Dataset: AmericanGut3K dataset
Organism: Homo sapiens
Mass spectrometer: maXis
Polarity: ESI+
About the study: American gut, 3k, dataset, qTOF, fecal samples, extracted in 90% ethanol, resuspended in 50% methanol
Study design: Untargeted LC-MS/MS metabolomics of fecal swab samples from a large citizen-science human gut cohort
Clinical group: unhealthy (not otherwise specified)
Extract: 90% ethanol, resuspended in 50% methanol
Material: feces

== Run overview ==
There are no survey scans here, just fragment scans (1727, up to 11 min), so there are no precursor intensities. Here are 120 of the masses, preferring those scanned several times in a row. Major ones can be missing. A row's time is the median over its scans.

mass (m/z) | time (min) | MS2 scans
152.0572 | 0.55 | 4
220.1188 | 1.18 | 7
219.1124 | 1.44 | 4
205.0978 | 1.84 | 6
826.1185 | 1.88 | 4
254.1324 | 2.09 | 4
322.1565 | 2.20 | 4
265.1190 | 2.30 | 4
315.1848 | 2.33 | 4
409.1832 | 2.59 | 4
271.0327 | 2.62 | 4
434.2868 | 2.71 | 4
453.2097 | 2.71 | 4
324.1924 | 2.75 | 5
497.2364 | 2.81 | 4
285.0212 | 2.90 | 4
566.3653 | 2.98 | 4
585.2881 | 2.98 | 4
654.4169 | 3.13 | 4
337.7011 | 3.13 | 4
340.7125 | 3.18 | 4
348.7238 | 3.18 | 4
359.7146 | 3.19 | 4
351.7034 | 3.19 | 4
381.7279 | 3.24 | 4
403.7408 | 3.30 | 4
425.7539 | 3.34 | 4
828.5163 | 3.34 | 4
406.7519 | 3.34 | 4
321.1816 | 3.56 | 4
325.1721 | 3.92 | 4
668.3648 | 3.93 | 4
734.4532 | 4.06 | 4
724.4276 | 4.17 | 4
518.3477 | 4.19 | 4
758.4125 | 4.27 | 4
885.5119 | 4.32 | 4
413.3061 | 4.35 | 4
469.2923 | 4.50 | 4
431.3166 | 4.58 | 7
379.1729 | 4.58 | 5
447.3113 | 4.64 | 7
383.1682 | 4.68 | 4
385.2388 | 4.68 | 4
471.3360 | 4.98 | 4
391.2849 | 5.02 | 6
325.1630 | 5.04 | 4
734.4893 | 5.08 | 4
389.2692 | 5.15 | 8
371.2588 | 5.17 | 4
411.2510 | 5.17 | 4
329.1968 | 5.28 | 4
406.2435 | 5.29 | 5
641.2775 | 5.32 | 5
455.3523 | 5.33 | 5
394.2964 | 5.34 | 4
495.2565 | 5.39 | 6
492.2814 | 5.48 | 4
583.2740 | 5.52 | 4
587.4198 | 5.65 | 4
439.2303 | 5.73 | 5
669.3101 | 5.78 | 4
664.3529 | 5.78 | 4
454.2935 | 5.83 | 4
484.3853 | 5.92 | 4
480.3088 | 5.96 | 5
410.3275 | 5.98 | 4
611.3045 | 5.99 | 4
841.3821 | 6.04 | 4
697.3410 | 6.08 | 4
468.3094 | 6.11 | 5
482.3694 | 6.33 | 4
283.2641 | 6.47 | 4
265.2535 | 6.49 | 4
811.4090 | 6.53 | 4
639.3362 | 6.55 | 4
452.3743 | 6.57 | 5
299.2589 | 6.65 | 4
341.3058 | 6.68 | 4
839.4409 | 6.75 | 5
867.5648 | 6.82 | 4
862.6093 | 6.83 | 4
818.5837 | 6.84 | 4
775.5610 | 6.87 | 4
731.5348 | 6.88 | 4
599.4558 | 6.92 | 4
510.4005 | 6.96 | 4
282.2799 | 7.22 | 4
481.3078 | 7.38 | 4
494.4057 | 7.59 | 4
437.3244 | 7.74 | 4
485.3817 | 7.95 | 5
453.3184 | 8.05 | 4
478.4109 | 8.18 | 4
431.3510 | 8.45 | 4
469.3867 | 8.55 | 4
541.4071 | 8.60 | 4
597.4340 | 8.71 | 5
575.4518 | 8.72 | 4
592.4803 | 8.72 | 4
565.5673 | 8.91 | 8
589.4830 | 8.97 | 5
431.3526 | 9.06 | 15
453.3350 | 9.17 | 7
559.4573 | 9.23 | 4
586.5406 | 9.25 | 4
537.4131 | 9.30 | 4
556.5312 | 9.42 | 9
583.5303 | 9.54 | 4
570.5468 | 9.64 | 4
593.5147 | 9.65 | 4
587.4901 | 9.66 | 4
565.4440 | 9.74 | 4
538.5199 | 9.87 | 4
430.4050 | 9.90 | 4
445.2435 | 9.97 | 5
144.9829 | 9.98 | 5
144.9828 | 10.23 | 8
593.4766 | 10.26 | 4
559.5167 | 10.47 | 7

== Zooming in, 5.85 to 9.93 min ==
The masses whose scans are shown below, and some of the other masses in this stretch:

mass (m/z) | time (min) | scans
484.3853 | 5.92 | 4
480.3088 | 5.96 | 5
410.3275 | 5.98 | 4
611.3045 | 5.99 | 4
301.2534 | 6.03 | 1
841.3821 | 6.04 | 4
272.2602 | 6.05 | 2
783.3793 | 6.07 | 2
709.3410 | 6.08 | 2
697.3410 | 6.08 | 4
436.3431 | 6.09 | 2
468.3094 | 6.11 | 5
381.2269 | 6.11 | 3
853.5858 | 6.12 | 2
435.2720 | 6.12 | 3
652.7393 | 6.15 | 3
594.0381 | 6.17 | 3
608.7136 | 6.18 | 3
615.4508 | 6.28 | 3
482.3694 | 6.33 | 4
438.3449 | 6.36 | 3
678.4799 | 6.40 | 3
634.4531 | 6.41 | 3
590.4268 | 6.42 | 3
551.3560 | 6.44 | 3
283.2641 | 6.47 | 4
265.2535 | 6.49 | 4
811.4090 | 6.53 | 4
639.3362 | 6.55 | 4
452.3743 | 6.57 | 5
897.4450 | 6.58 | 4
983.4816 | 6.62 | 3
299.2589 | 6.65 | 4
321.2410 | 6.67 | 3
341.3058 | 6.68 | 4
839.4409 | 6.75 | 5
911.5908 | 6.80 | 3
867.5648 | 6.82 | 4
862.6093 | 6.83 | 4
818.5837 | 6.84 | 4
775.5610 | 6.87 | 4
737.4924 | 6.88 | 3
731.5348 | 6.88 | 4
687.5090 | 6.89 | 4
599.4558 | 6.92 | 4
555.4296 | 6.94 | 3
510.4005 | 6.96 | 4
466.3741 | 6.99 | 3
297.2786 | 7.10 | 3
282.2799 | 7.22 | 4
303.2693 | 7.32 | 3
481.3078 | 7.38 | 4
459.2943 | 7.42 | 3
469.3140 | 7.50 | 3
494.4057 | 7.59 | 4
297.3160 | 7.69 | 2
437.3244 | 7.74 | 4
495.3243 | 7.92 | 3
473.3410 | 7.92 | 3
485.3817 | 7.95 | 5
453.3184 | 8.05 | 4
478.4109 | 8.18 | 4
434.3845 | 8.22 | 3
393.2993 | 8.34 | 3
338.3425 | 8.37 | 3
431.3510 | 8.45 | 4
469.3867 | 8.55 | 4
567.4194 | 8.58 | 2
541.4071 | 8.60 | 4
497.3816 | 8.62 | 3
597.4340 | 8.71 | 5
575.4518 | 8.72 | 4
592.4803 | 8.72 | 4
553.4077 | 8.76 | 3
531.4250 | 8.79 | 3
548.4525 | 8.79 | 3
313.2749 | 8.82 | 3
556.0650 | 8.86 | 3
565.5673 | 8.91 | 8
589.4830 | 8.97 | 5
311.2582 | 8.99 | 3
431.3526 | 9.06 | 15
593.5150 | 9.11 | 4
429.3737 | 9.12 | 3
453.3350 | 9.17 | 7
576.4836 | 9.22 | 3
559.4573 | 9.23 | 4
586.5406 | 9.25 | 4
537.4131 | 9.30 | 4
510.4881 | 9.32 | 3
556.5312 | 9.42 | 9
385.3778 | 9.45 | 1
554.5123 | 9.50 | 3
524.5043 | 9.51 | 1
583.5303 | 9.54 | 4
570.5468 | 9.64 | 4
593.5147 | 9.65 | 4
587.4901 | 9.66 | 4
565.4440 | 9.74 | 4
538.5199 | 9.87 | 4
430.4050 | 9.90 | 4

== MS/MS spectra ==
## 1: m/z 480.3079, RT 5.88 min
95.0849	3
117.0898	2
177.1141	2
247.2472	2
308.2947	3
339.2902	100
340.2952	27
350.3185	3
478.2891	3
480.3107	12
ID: Level 3: LPE 18:1 | C23H46NO7P | [M+H]+.

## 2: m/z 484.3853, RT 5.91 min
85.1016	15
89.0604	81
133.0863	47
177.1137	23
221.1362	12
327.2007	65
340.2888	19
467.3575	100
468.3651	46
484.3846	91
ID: Ion formula C24H54NO8+; adduct and structure open. Estimated probability 0.99. Class: Organooxygen compounds.

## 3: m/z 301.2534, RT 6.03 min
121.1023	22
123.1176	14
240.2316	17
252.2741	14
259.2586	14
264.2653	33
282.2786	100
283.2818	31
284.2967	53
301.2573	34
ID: Ion formula probably C21H33O+. This scan alone may not settle the call. Much of the strong signal is not assigned to this ion.

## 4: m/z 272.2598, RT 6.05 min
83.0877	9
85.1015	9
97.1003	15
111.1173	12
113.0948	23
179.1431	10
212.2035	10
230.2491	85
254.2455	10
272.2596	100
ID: Losses from the precursor: C2H2O to 230.2491. Ion formula C16H34NO2+; adduct and structure open. This scan alone may not settle the call.

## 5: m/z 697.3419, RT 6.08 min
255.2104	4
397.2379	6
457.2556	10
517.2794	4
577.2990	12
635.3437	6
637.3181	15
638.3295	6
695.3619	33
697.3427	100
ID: Losses from the precursor: C2H4O2 to 637.3181, C6H12O6 to 517.2794. Ion formula probably C33H54NaO14+. This scan alone may not settle the call. Estimated probability 0.80.

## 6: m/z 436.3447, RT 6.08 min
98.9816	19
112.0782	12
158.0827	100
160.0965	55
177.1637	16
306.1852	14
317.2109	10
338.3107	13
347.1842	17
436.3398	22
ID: Ion formula probably C26H46NO4+. This scan alone may not settle the call.

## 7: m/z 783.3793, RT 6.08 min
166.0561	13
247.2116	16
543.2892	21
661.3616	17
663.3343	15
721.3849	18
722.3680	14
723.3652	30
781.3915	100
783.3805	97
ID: No formula scored well. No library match.

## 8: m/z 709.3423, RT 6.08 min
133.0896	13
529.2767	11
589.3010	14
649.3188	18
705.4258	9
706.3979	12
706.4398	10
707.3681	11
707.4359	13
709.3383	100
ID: Losses from the precursor: C2H4O2 to 649.3188, C6H12O6 to 529.2767. Ion formula probably C34H54NaO14+. This scan alone may not settle the call.

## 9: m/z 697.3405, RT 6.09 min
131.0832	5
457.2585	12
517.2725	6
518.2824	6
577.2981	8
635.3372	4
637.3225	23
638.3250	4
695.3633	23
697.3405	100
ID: Ion formula probably C33H54NaO14+. This scan alone may not settle the call.

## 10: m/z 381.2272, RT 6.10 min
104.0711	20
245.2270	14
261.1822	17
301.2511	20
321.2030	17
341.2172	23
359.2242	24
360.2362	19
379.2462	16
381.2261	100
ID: Ion formula probably C19H34NaO6+. This scan alone may not settle the call.

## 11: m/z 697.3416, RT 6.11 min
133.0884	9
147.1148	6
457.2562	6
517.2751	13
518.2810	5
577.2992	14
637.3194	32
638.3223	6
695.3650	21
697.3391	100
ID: Losses from the precursor: C2H4O2 to 637.3194, C6H12O6 to 517.2751. Ion formula probably C33H54NaO14+. This scan alone may not settle the call. Estimated probability 0.81.

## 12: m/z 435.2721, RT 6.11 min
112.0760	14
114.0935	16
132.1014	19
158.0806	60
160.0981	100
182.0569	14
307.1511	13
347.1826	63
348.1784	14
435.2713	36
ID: By mass alone: 112.0760 C6H10NO+. No formula scored well. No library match.

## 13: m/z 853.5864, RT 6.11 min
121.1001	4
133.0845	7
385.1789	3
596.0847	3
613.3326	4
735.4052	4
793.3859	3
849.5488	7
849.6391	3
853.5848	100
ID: Ion formula probably C42H86NaO15+. Another ion of the same compound would help confirm this.

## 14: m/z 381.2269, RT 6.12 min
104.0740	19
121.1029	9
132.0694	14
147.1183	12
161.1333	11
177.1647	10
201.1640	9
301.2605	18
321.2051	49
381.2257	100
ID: Losses from the precursor: C2H4O2 to 321.2051, C6H12O6 to 201.1640. Ion formula probably C21H33O6+.

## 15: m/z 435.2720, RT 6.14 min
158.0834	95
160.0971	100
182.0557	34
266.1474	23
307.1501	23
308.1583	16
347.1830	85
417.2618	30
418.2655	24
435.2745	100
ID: Losses from the precursor: H2O to 417.2618. By mass alone: 160.0971 C7H14NO3+. No formula scored well. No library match.

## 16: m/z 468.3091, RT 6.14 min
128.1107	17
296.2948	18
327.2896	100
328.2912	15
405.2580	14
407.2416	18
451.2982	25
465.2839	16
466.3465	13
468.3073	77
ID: Assigned ions: 327.2896 C20H39O3+, 296.2948 C19H38NO+. Lipid: LPE 17:0 (C22H46NO7P, [M+H]+).

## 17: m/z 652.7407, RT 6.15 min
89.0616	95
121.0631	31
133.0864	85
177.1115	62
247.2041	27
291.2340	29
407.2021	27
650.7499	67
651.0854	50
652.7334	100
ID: By mass alone: 133.0864 C6H13O3+. No formula scored well. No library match.

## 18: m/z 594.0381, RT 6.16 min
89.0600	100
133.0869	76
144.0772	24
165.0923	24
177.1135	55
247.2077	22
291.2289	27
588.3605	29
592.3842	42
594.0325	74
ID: By mass alone: 89.0600 C4H9O2+. No formula scored well. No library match.

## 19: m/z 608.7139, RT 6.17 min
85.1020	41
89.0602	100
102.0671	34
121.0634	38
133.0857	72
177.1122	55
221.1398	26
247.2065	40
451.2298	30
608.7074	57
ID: By mass alone: 89.0602 C4H9O2+, 85.1020 C6H13+. No formula scored well. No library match.

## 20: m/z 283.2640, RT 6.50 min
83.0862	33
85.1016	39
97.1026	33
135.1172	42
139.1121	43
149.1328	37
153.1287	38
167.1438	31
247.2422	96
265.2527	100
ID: Peaks explained: 265.2527 C18H33O+, 247.2422 C18H31+, 139.1121 C9H15O+. Ion formula C18H35O2+; adduct and structure open. Estimated probability 1.00.

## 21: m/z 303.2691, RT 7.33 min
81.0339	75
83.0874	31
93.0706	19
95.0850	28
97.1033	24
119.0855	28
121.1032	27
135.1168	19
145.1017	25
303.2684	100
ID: Ion formula C21H35O+; adduct and structure open. Estimated probability 1.00.
Candidates for C21H34O [M+H]+, with the chance of each: 2-[(8Z,11Z)-heptadeca-8,11-dienyl]furan, CCCCCC=CCC=CCCCCCCCc1ccco1 0.11; none of these 0.89

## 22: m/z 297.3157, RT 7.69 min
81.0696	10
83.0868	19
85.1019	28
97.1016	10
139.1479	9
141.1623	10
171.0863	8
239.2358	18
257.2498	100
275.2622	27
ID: Fragments: 239.2358 C16H31O+, 97.1016 C7H13+, 85.1019 C6H13+, 81.0696 C6H9+. Ion formula probably C20H41O+. Much of the strong signal is not assigned to this ion.

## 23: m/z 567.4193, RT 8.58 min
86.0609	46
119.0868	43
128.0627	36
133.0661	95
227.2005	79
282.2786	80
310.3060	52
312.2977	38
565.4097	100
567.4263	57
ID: No formula scored well. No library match.

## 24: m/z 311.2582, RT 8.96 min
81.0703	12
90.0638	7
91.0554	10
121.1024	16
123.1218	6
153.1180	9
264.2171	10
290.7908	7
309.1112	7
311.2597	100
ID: Ion formula C19H35O3+; adduct and structure open. May be an in-source fragment.

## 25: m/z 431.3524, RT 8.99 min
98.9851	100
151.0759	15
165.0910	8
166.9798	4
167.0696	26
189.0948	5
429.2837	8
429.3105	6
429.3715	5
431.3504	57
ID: Ion formula probably C28H47O3+. This scan alone may not settle the call. Much of the strong signal is not assigned to this ion.

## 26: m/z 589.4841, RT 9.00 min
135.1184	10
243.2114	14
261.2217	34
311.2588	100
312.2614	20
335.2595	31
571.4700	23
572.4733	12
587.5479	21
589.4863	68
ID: Losses from the precursor: H2O to 571.4700. No formula scored well. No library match.

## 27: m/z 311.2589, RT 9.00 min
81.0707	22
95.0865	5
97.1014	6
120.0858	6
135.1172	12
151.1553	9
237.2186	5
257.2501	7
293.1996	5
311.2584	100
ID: Ion formula C19H35O3+; adduct and structure open. May be an in-source fragment.

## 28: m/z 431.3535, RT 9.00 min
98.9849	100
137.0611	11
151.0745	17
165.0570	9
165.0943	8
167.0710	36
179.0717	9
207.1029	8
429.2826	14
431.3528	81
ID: Ion formula probably C28H47O3+. This scan alone may not settle the call.

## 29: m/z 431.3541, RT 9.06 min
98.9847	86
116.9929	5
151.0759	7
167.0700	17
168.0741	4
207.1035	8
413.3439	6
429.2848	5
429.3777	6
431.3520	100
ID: Ion formula probably C28H47O3+. This scan alone may not settle the call.

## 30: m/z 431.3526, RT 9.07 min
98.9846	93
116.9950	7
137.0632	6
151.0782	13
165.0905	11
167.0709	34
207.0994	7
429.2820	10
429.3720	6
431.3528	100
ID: Ion formula probably C28H47O3+. This scan alone may not settle the call.

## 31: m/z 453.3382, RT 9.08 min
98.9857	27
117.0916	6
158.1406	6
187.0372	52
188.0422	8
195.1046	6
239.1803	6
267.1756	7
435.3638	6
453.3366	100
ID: Ion formula probably C30H45O3+. This scan alone may not settle the call.

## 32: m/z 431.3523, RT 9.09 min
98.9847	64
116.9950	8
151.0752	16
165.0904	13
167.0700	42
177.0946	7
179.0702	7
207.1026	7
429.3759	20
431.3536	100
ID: Ion formula probably C28H47O3+. This scan alone may not settle the call.

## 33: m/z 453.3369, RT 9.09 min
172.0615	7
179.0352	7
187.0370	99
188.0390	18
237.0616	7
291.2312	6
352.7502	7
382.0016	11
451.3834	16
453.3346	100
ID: Ion formula C30H45O3+; adduct and structure open. This scan alone may not settle the call. Much of the strong signal is not assigned to this ion.

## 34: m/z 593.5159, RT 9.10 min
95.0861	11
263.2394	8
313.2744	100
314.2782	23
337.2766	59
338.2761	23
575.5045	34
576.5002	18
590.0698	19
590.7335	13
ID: Losses from the precursor: H2O to 575.5045. Ion formula C37H69O5+; adduct and structure open. This scan alone may not settle the call.

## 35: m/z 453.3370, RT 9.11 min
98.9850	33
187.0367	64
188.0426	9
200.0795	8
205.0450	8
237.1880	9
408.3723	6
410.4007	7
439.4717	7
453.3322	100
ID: Ion formula C30H45O3+; adduct and structure open. This scan alone may not settle the call.

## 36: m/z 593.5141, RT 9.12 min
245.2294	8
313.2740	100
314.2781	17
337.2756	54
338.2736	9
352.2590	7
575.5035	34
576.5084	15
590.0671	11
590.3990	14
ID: Losses from the precursor: H2O to 575.5035. Ion formula probably C37H69O5+.

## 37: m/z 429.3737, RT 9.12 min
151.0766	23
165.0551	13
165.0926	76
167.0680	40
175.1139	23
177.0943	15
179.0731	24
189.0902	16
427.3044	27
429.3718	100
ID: Ion formula C29H49O2+; adduct and structure open. This scan alone may not settle the call.

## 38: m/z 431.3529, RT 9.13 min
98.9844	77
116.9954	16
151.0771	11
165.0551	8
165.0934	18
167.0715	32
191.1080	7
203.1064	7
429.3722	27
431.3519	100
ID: Ion formula probably C28H47O3+. This scan alone may not settle the call. Much of the strong signal is not assigned to this ion.

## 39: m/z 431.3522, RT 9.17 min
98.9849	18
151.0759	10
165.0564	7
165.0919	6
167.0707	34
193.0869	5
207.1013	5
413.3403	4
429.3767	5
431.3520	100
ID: Losses from the precursor: H2O to 413.3403. Ion formula probably C28H47O3+. This scan alone may not settle the call. Estimated probability 0.86.

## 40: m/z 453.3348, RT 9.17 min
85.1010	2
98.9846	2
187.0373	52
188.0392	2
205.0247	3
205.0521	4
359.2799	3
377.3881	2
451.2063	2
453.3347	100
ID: Ion formula probably C30H45O3+. This scan alone may not settle the call.

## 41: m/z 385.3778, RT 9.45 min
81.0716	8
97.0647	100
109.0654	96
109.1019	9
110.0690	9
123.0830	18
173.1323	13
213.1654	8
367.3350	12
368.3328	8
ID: By mass alone: 173.1323 C13H17+, 109.1019 C8H13+, 109.0654 C7H9O+. Formula candidates: C23H49N2O2+, score 0.33. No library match.

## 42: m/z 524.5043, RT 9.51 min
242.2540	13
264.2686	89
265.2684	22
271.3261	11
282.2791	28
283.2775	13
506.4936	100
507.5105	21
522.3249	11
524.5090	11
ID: The fragments point to ceramide: Cer 18:1;O2/15:0, C33H65NO3, [M+H]+.

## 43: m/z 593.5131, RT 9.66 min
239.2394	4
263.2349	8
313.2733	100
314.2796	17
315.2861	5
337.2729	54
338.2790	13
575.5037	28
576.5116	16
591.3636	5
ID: Fragments: 337.2729 C21H37O3+, 313.2733 C19H37O3+. Likely formula C37H68O5 ([M+H]+, ion C37H69O5+). Estimated probability 0.96.

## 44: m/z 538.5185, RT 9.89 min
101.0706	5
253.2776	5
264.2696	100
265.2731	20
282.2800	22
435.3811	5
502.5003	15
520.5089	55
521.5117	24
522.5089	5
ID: Lipid: Cer 18:1;O2/16:0 (C34H67NO3, [M+H]+).

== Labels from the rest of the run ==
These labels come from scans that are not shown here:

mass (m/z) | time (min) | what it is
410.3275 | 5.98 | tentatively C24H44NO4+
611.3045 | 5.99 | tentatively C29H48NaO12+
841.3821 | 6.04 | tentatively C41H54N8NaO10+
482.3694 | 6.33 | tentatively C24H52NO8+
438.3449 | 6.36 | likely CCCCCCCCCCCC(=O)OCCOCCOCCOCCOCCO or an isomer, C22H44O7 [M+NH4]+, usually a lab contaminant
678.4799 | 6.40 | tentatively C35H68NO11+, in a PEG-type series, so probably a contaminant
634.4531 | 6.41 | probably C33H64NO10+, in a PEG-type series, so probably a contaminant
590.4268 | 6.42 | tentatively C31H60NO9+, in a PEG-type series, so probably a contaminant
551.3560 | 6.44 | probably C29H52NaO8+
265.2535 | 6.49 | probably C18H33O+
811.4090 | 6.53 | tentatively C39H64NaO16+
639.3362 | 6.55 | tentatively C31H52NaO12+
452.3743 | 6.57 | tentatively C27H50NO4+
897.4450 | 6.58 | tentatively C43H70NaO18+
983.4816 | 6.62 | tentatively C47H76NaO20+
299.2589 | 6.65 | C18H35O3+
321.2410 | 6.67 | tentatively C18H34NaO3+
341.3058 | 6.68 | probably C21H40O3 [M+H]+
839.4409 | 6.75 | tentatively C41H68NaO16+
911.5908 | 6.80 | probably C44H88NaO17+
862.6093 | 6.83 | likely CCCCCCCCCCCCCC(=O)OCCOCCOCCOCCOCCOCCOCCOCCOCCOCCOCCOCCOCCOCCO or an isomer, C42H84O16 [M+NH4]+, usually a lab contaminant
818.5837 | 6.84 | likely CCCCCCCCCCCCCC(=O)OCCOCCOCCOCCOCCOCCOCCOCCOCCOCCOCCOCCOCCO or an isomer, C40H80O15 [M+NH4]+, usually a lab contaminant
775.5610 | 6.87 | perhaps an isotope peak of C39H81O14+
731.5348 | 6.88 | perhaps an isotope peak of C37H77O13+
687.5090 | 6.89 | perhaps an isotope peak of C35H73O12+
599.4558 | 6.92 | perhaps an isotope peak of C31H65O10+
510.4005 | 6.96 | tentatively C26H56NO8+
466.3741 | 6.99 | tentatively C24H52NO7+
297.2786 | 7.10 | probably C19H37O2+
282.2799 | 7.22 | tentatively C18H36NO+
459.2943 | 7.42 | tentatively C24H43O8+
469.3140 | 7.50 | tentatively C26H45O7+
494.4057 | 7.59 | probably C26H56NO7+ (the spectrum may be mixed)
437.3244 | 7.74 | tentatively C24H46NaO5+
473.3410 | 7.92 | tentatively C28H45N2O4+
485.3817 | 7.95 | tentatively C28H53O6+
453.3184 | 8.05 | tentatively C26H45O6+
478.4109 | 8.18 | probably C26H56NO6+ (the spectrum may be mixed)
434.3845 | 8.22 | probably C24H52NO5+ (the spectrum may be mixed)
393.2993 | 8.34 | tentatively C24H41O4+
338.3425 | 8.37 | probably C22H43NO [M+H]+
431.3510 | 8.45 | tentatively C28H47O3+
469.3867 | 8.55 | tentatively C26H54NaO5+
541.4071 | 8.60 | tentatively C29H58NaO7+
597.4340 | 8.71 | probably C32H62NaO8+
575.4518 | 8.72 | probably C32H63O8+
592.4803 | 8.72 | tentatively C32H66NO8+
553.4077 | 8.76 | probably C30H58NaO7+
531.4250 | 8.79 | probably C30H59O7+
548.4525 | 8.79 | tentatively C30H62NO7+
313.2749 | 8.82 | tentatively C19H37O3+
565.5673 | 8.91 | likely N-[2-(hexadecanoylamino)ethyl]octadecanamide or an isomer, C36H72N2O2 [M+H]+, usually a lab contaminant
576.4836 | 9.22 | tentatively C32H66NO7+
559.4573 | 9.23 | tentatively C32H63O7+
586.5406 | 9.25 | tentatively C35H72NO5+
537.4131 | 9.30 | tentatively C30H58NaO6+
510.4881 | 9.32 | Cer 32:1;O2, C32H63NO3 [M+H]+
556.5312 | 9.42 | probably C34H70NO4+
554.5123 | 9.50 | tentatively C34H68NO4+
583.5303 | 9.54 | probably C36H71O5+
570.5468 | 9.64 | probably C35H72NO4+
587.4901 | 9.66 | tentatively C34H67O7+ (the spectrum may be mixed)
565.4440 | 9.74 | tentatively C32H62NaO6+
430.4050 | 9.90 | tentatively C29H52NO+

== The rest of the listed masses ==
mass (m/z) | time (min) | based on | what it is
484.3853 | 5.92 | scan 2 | C24H54NO8+
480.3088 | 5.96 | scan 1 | LPE 18:1, C23H46NO7P [M+H]+
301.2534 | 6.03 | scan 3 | tentatively C21H33O+ (the spectrum may be mixed)
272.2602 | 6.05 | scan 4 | probably C16H34NO2+
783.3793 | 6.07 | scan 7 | unknown
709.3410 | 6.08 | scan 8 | tentatively C34H54NaO14+
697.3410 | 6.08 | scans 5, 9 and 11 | tentatively C33H54NaO14+
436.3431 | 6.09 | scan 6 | tentatively C26H46NO4+
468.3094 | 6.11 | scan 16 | LPE 17:0, C22H46NO7P [M+H]+
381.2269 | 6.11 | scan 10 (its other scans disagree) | tentatively C19H34NaO6+
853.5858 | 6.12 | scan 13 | tentatively C42H86NaO15+
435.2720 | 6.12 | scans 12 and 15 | unknown
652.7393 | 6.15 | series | probably a PEG-type polymer or detergent, in a series with steps of C2H4O
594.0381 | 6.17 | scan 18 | unknown
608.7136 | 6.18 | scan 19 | unknown
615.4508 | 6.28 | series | probably a PEG-type polymer or detergent, in a series with steps of C2H4O
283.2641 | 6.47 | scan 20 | C18H35O2+
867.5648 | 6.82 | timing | probably [M+Na]+ of the molecule that gives 862.6093 (C42H84O16), usually a lab contaminant
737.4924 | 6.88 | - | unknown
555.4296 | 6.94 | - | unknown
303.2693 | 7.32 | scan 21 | C21H35O+
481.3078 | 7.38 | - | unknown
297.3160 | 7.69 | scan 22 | tentatively C20H41O+ (the spectrum may be mixed)
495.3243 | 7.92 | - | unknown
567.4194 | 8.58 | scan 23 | unknown
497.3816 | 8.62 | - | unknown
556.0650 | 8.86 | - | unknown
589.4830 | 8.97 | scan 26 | unknown
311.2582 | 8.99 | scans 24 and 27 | probably C19H35O3+
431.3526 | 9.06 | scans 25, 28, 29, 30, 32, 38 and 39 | tentatively C28H47O3+ (the spectrum may be mixed)
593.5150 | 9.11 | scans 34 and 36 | probably C37H69O5+
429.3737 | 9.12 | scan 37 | probably C29H49O2+
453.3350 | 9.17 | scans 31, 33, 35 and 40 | tentatively C30H45O3+
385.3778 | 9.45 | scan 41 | unknown
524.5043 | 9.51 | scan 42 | Cer 18:1;O2/15:0, C33H65NO3 [M+H]+
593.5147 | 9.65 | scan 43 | probably C37H68O5 [M+H]+
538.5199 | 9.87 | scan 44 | Cer 18:1;O2/16:0, C34H67NO3 [M+H]+

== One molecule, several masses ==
- At 6.83 min, 2 masses probably come from one molecule, likely CCCCCCCCCCCCCC(=O)OCCOCCOCCOCCOCCOCCOCCOCCOCCOCCOCCOCCOCCOCCO or an isomer (C42H84O16), usually a lab contaminant: 862.6093 [M+NH4]+ and 867.5648 [M+Na]+.